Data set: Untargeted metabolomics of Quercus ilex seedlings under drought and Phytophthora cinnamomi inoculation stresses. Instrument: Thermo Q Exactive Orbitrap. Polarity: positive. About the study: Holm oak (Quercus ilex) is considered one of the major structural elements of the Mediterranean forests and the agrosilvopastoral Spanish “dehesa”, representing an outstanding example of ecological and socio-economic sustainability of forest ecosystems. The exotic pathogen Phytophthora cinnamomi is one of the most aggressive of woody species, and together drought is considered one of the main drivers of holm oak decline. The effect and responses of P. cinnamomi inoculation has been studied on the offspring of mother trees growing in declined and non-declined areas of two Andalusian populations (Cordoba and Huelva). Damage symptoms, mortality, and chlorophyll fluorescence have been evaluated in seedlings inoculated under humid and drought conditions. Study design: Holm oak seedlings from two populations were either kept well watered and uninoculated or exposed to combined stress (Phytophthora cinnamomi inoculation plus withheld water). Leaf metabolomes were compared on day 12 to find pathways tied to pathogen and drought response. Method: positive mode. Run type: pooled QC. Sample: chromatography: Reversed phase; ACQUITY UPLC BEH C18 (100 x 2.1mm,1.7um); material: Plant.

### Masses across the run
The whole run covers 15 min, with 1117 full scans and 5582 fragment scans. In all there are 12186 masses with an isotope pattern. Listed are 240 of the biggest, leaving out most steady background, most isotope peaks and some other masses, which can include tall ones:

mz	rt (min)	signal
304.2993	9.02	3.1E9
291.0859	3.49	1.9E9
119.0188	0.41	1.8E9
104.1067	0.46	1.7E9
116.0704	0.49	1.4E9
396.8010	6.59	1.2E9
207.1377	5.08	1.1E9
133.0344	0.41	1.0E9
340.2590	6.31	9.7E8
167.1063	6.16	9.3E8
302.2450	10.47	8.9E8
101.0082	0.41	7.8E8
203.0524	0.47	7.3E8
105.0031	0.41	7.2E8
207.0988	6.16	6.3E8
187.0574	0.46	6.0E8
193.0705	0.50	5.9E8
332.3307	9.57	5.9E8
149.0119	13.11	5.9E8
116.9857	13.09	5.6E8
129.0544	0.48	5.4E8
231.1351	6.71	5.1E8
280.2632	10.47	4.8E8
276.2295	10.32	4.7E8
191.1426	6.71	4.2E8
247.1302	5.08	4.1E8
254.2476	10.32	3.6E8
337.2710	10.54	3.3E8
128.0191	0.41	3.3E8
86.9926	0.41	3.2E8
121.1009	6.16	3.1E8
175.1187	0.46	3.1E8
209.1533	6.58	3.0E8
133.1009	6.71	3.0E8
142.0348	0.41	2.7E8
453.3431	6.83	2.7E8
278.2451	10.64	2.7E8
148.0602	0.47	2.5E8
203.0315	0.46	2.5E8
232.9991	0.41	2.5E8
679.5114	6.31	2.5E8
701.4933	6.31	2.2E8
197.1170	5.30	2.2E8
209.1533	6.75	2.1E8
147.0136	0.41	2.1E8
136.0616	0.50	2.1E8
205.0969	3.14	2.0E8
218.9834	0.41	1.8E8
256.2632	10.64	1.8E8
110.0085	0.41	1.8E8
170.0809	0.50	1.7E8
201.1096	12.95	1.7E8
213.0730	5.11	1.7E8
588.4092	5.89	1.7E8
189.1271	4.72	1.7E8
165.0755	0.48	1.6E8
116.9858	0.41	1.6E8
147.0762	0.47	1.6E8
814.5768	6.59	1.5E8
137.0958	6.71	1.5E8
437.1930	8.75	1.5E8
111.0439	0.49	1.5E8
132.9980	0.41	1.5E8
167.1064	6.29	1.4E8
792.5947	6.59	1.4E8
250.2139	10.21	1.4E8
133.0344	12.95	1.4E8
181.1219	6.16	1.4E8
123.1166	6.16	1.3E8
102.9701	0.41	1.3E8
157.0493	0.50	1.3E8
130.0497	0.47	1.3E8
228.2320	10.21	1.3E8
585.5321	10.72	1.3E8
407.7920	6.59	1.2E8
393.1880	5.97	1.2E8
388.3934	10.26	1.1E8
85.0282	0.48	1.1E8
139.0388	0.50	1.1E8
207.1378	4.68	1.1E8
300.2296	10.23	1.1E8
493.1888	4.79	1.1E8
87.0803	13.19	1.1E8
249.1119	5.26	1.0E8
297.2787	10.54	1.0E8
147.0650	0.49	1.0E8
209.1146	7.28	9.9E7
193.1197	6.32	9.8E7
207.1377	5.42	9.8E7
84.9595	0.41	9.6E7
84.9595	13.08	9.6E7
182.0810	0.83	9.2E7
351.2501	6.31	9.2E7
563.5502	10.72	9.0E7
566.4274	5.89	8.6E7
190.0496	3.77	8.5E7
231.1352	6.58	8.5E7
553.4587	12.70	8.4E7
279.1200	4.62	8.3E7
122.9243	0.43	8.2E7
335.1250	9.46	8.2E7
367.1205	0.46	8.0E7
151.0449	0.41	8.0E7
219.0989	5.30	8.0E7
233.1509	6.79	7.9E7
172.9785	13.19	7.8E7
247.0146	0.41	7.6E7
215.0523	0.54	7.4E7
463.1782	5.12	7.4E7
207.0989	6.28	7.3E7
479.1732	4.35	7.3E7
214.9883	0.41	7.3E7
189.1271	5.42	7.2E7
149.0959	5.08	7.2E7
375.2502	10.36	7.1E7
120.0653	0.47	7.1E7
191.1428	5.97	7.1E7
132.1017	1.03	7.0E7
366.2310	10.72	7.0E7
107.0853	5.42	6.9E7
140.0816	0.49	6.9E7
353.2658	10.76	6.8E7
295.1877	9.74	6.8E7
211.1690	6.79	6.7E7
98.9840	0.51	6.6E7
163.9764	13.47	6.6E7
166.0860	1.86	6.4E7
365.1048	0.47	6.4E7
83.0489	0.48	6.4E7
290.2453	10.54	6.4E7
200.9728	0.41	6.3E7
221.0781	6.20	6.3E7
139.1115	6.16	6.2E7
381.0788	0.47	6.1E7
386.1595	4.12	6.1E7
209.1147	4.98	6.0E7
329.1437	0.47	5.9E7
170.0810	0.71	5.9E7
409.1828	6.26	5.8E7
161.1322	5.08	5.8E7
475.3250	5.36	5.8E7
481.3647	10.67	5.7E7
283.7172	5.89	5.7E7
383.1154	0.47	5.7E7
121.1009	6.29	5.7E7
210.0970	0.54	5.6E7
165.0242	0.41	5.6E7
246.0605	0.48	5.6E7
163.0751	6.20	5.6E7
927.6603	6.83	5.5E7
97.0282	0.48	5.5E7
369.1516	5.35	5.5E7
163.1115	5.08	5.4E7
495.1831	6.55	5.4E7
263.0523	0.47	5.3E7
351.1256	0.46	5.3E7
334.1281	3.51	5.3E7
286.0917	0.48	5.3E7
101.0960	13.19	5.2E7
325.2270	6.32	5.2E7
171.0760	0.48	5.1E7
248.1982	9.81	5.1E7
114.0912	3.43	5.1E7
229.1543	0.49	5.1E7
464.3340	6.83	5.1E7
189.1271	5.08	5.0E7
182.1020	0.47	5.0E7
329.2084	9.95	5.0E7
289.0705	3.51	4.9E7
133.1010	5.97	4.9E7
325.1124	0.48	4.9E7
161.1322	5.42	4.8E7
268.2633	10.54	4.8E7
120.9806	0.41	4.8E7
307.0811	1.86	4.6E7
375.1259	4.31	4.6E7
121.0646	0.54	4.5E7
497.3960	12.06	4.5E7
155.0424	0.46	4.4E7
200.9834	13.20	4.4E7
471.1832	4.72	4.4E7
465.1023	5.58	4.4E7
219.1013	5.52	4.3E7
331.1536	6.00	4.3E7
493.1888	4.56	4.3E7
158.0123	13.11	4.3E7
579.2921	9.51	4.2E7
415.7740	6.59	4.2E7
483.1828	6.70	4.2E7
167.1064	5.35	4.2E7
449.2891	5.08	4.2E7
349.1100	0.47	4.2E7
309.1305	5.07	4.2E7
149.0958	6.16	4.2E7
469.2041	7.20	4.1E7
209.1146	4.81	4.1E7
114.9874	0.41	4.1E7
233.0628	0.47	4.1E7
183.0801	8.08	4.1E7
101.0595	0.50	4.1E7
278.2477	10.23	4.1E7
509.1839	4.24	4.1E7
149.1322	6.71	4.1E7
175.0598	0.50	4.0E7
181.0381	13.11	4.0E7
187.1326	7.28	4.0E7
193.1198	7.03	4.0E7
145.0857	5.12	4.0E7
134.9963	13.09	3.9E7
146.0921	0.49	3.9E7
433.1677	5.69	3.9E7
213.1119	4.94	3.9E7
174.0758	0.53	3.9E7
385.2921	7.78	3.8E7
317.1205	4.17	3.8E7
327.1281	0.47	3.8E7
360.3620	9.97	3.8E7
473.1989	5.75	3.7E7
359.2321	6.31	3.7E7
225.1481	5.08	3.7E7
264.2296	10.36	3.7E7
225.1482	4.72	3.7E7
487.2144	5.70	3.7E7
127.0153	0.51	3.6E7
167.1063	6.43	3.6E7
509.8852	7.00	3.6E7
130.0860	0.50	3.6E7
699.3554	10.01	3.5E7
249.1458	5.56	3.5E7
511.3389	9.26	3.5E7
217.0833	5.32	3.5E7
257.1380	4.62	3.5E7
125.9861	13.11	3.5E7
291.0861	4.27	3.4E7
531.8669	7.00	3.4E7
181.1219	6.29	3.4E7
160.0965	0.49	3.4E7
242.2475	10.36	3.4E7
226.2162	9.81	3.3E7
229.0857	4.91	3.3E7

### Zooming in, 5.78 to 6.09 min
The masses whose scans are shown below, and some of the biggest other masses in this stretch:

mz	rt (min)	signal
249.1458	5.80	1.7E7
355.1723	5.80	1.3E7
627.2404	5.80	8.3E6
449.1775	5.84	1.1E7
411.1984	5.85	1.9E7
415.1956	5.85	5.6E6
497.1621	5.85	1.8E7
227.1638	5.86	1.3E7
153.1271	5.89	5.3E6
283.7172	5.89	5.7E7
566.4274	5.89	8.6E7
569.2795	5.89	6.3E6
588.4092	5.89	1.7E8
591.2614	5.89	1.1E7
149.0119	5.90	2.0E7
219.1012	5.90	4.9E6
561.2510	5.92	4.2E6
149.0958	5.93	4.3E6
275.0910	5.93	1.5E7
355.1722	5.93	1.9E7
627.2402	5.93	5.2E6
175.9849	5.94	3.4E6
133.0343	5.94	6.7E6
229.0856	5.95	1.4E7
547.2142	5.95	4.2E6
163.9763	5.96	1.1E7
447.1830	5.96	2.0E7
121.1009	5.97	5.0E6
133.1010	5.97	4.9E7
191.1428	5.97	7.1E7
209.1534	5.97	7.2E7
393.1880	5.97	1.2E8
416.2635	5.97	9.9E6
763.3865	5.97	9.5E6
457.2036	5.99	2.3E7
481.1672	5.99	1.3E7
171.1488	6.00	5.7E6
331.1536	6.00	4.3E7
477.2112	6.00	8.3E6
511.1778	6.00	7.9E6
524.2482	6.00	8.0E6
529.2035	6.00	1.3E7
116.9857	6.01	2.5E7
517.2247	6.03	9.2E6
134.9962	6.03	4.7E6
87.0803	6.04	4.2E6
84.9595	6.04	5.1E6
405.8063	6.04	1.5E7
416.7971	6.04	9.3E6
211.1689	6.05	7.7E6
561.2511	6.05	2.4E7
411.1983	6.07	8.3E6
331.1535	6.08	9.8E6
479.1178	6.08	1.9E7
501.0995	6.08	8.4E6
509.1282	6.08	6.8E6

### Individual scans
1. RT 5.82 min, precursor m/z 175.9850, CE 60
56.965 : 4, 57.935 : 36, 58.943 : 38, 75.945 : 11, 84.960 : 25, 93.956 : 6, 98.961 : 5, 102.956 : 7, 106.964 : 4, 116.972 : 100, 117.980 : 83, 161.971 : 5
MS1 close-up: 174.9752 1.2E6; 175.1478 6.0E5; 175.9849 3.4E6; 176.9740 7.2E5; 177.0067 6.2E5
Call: Likely inorganic or metal-containing ion. Confidence 0.80.

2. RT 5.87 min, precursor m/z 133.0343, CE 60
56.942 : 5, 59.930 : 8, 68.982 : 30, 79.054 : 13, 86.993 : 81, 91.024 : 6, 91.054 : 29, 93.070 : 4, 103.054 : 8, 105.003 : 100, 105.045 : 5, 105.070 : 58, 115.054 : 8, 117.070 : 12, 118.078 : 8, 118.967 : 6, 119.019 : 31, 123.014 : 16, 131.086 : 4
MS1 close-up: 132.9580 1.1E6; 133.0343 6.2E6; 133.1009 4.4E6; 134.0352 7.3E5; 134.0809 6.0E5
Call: Reads as magnesium adduct ion (MgC3H9O4+). Confidence 0.97. The spectrum may be mixed.

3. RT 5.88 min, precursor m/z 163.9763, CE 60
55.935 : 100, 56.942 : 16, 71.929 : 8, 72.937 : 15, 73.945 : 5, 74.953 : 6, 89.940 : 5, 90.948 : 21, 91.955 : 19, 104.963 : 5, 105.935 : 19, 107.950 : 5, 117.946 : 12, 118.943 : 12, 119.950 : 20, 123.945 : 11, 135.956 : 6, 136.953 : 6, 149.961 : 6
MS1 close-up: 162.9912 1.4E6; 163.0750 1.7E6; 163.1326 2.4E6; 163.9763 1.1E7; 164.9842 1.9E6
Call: Likely inorganic or metal-containing ion. Confidence 0.80.

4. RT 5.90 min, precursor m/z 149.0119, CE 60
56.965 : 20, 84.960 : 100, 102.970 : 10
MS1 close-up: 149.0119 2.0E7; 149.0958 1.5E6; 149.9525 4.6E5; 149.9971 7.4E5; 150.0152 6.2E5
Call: Reads as calcium adduct ion (CaC3H9O4+). Confidence 0.96.

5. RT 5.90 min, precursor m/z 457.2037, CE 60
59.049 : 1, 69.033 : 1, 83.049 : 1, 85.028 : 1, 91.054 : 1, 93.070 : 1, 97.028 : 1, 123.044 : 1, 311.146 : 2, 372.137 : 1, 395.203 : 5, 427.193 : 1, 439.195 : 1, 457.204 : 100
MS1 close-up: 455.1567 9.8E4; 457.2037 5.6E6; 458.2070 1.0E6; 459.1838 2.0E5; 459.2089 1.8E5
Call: Likely formula C20H34O10 ([M+Na]+, ion C20H34NaO10+). This ion alone may not settle the call. Confidence 0.77.
Peaks:
59.049 C3H7O+
69.033 C4H5O+
83.049 C5H7O+
85.028 C4H5O2+
91.054 C7H7+
93.070 C7H9+
97.028 C5H5O2+
123.044 C7H7O2+
311.146 C14H24NaO6+ (loss of C6H10O4)
395.203 C19H32NaO7+ (loss of CH2O3)
427.193 C19H32NaO9+ (loss of CH2O)
457.204 precursor

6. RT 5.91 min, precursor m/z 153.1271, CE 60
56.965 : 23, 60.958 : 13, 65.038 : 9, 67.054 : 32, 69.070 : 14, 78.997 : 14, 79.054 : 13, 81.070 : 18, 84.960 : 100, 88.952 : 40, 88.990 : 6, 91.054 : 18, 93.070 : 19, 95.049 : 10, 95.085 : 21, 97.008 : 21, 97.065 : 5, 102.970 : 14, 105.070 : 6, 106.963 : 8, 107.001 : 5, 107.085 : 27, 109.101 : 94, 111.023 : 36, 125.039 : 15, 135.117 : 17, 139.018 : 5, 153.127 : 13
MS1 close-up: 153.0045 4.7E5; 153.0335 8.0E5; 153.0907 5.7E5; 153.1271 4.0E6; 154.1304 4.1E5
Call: Likely formula C10H16O ([M+H]+, ion C10H17O+).

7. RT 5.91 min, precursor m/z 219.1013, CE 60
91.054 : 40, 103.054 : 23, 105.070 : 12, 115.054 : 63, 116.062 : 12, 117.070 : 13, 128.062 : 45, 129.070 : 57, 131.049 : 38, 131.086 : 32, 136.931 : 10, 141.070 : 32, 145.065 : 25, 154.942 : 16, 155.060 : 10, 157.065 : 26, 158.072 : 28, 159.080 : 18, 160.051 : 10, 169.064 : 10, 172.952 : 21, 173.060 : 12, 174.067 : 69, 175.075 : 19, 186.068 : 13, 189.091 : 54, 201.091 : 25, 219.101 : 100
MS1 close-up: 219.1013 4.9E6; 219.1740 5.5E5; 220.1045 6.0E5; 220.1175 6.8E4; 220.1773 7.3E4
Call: Composition C13H15O3+; not identified further. Confidence 1.00.
Peaks:
91.054 C7H7+ (loss of C6H8O3)
103.054 C8H7+ (loss of C5H8O3)
105.070 C8H9+ (loss of C5H6O3)
115.054 C9H7+ (loss of C4H8O3)
116.062 C9H8+•
117.070 C9H9+ (loss of C4H6O3)
128.062 C10H8+•
129.070 C10H9+ (loss of C3H6O3)
131.049 C9H7O+ (loss of C4H8O2)
131.086 C10H11+ (loss of C3H4O3)
141.070 C11H9+ (loss of C2H6O3)
145.065 C10H9O+ (loss of C3H6O2)
157.065 C11H9O+ (loss of C2H6O2)
158.072 C11H10O+•
159.080 C11H11O+ (loss of C2H4O2)
160.051 C10H8O2+•
169.064 C12H9O+
173.060 C11H9O2+ (loss of C2H6O)
174.067 C11H10O2+•
175.075 C11H11O2+ (loss of C2H4O)
186.068 C12H10O2+•
189.091 C12H13O2+ (loss of CH2O)
201.091 C13H13O2+ (loss of H2O)
219.101 precursor

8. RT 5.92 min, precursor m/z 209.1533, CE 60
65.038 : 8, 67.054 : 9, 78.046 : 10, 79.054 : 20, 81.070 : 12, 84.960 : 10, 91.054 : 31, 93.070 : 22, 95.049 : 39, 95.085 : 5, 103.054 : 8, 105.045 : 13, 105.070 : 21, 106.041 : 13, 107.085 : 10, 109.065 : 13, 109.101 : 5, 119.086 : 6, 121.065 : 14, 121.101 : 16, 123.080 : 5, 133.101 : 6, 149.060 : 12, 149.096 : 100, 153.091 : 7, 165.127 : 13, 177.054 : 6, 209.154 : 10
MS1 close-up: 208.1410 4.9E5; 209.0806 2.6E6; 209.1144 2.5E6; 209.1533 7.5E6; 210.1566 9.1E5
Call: Composition C13H21O2+; not identified further. Confidence 1.00.
Peaks:
65.038 C5H5+ (loss of C8H16O2)
67.054 C5H7+ (loss of C8H14O2)
79.054 C6H7+ (loss of C7H14O2)
81.070 C6H9+ (loss of C7H12O2)
91.054 C7H7+ (loss of C6H14O2)
93.070 C7H9+ (loss of C6H12O2)
95.049 C6H7O+ (loss of C7H14O)
95.085 C7H11+ (loss of C6H10O2)
103.054 C8H7+
105.070 C8H9+ (loss of C5H12O2)
106.041 C7H6O+•
107.085 C8H11+ (loss of C5H10O2)
109.065 C7H9O+ (loss of C6H12O)
109.101 C8H13+ (loss of C5H8O2)
119.086 C9H11+ (loss of C4H10O2)
121.065 C8H9O+ (loss of C5H12O)
121.101 C9H13+ (loss of C4H8O2)
123.080 C8H11O+ (loss of C5H10O)
133.101 C10H13+ (loss of C3H8O2)
149.096 C10H13O+ (loss of C3H8O)
153.091 C9H13O2+ (loss of C4H8)
165.127 C11H17O+ (loss of C2H4O)
209.154 precursor

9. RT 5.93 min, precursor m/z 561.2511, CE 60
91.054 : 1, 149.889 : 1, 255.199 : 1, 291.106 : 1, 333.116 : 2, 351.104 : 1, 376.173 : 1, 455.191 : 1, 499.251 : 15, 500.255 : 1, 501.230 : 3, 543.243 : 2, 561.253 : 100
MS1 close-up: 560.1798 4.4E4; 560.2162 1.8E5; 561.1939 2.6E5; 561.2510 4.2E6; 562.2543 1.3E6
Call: Likely formula C24H42O13 ([M+Na]+, ion C24H42NaO13+). Confidence 0.95.
Peaks:
91.054 C7H7+
333.116 C12H22NaO9+
455.191 C22H31O10+
499.251 C23H40NaO10+ (loss of CH2O3)
501.230 C22H38NaO11+ (loss of C2H4O2)
561.253 precursor

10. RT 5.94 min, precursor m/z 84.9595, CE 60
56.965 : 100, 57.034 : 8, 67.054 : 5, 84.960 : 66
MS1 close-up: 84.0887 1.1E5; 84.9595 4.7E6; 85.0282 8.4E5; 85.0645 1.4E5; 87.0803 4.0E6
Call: Likely inorganic or metal-containing ion. Confidence 0.80.

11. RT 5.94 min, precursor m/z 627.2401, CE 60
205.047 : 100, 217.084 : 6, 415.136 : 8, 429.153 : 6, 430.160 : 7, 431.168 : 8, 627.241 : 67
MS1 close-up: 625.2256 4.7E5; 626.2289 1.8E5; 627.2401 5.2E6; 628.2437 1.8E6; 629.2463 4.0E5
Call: Likely formula C31H40O12 ([M+Na]+, ion C31H40NaO12+). Confidence 0.98.
Peaks:
205.047 C9H10NaO4+
217.084 C11H14NaO3+
415.136 C20H24NaO8+
429.153 C21H26NaO8+ (loss of C10H14O4)
627.241 precursor
Candidates for C31H40O12 [M+Na]+, with the chance of each:
COc1cc(C(O)C(CO)Oc2c(OC)cc(C(O)C(CO)Oc3ccc(CCCO)cc3OC)cc2OC)ccc1O (in silico): 0.16
COc1cc(C(O)C(CO)Oc2ccc(C(O)C(CO)Oc3c(OC)cc(CCCO)cc3OC)cc2OC)ccc1O: 0.15
something else: 0.69

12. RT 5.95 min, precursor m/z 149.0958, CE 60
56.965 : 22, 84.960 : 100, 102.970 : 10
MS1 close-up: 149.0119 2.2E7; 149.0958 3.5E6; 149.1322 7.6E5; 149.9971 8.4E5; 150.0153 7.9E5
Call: Tentative composition C10H13O+. Much of the strong signal is not assigned to this ion. The spectrum may be mixed.

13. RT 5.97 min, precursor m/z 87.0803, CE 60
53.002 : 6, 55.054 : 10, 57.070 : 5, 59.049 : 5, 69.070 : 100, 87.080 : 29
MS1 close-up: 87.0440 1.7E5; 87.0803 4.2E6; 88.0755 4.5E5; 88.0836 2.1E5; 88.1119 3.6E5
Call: Likely formula C5H10O ([M+H]+, ion C5H11O+). Confidence 0.99.
Peaks:
55.054 C4H7+ (loss of CH4O)
57.070 C4H9+ (loss of CH2O)
59.049 C3H7O+ (loss of C2H4)
69.070 C5H9+ (loss of H2O)
87.080 precursor
Candidates for C5H10O [M+H]+, with the chance of each:
Cyclopentanol, OC1CCCC1: 0.25
2-Methyltetrahydrofuran, CC1CCCO1: 0.05
Isoprenol, C=C(C)CCO: 0.04
Tetrahydropyran, C1CCOCC1: 0.03
something else: 0.63

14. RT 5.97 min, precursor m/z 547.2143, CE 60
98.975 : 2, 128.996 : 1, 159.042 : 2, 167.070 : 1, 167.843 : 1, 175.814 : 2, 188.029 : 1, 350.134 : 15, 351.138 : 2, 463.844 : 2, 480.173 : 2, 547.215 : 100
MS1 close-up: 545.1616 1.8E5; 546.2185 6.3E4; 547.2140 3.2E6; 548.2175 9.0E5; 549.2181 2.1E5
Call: Tentative composition C26H36NaO11+. This ion alone may not settle the call. Confidence 0.84.
Peaks:
159.042 C8H8NaO2+
167.070 C9H11O3+
350.134 C16H23NaO7+•
547.215 precursor

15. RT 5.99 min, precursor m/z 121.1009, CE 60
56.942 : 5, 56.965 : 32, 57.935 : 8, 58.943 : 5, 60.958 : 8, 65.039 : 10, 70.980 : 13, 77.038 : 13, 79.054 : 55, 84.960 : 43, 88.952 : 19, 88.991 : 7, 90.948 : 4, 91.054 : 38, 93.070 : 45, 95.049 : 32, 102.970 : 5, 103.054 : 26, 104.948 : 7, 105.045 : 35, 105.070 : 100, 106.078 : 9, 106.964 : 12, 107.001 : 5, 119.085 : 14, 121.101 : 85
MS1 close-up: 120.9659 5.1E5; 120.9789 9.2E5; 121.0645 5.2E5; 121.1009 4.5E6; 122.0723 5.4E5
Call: Composition C9H13+; not identified further. Confidence 0.94.
Peaks:
65.039 C5H5+ (loss of C4H8)
77.038 C6H5+ (loss of C3H8)
79.054 C6H7+ (loss of C3H6)
91.054 C7H7+ (loss of C2H6)
93.070 C7H9+ (loss of C2H4)
105.070 C8H9+ (loss of CH4)
121.101 precursor

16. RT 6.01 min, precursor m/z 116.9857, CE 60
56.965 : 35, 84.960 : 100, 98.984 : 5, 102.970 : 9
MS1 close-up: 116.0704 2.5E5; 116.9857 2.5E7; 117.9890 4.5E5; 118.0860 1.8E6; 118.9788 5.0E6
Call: Likely inorganic or metal-containing ion. Confidence 0.80.

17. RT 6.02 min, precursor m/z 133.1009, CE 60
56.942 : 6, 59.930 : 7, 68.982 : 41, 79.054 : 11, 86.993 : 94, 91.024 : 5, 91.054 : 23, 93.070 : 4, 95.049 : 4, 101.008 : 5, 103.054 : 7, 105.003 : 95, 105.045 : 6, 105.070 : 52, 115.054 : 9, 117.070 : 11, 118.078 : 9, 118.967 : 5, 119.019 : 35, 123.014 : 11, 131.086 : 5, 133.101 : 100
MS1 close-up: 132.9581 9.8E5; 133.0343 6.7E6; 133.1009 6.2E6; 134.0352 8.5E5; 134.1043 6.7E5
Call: Composition C10H13+; not identified further. May be an in-source fragment. Much of the strong signal is not assigned to this ion. The spectrum may be mixed.

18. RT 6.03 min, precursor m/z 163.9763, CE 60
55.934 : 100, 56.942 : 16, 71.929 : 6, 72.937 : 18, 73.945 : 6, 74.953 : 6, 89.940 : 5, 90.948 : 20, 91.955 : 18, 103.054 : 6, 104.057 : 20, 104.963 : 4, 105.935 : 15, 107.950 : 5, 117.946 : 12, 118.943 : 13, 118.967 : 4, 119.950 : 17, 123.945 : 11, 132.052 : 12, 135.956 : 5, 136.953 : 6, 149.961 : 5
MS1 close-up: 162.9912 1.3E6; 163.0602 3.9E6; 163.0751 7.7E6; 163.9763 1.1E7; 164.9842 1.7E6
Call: Likely inorganic or metal-containing ion. Confidence 0.80.

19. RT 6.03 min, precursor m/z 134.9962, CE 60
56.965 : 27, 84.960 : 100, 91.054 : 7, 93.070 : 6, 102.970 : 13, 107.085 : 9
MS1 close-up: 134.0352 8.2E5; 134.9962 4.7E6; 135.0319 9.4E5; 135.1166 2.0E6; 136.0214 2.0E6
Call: Reads as calcium adduct ion (CaC2H7O4+). Confidence 0.78.

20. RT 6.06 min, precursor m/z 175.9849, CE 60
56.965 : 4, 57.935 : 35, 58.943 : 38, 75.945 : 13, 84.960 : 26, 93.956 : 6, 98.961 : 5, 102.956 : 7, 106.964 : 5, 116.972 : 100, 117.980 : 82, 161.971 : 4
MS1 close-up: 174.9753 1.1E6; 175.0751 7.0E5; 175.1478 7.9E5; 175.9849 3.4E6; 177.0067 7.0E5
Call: Likely inorganic or metal-containing ion. Confidence 0.80.

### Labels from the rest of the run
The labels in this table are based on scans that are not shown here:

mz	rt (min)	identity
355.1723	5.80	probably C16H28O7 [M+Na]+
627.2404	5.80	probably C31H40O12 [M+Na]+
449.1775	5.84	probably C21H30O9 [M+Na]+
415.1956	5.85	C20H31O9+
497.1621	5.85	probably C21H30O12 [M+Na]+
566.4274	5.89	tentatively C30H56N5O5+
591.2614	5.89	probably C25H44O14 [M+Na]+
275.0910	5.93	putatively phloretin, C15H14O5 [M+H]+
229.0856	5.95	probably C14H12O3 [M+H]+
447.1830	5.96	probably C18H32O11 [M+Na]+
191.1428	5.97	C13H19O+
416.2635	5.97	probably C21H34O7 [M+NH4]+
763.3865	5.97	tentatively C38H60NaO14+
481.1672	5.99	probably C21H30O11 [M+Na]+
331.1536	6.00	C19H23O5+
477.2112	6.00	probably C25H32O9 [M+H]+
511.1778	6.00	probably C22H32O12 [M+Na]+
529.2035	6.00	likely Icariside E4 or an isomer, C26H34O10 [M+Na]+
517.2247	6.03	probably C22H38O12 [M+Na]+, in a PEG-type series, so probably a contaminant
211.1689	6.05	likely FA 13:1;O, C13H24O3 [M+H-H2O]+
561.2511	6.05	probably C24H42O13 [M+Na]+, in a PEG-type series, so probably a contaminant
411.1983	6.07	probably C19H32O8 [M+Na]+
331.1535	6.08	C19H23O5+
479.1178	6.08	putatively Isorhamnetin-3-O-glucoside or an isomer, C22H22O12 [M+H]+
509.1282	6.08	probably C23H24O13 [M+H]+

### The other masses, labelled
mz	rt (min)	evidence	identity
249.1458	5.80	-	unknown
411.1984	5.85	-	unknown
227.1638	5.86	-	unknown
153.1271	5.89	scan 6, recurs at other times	probably C10H16O [M+H]+ (perhaps background, or a peak's tail)
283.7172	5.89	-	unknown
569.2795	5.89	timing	probably [M+H]+ of the molecule that gives 591.2614 (C25H44O14)
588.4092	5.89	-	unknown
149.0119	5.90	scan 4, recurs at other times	probably a calcium adduct ion (perhaps background, or a peak's tail)
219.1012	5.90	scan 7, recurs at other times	C13H15O3+ (perhaps background, or a peak's tail)
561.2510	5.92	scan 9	probably C24H42O13 [M+Na]+, in a PEG-type series, so probably a contaminant
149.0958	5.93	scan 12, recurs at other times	tentatively C10H13O+ (the spectrum may be mixed) (perhaps background, or a peak's tail)
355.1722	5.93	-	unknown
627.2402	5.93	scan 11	probably C31H40O12 [M+Na]+
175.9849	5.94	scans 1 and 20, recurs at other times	probably an inorganic or metal-containing ion (perhaps background, or a peak's tail)
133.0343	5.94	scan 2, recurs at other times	probably a magnesium adduct ion (perhaps background, or a peak's tail)
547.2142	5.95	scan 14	tentatively C26H36NaO11+
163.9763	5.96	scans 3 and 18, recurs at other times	probably an inorganic or metal-containing ion (perhaps background, or a peak's tail)
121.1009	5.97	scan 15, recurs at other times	C9H13+ (perhaps background, or a peak's tail)
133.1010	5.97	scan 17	probably C10H13+ (the spectrum may be mixed)
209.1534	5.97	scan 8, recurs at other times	C13H21O2+ (perhaps background, or a peak's tail)
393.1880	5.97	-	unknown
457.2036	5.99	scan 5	probably C20H34O10 [M+Na]+
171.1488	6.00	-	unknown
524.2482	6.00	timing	probably [M+NH4]+ of the molecule that gives 529.2035 (likely Icariside E4 or an isomer)
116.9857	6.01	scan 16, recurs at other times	probably an inorganic or metal-containing ion (perhaps background, or a peak's tail)
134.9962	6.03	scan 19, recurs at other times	probably a calcium adduct ion (perhaps background, or a peak's tail)
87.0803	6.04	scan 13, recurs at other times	probably C5H10O [M+H]+ (perhaps background, or a peak's tail)
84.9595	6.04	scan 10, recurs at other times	probably an inorganic or metal-containing ion (perhaps background, or a peak's tail)
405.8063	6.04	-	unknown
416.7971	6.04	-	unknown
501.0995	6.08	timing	probably [M+Na]+ of the molecule that gives 479.1178 (putatively Isorhamnetin-3-O-glucoside or an isomer)

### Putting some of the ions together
- At 5.89 min, 2 masses probably come from one molecule, C25H44O14: 591.2614 [M+Na]+ and 569.2795 [M+H]+.
- At 6.00 min, 2 masses probably come from one molecule, likely Icariside E4 or an isomer (C26H34O10): 529.2035 [M+Na]+ and 524.2482 [M+NH4]+.
- At 6.08 min, 2 masses probably come from one molecule, putatively Isorhamnetin-3-O-glucoside or an isomer (C22H22O12): 479.1178 [M+H]+ and 501.0995 [M+Na]+.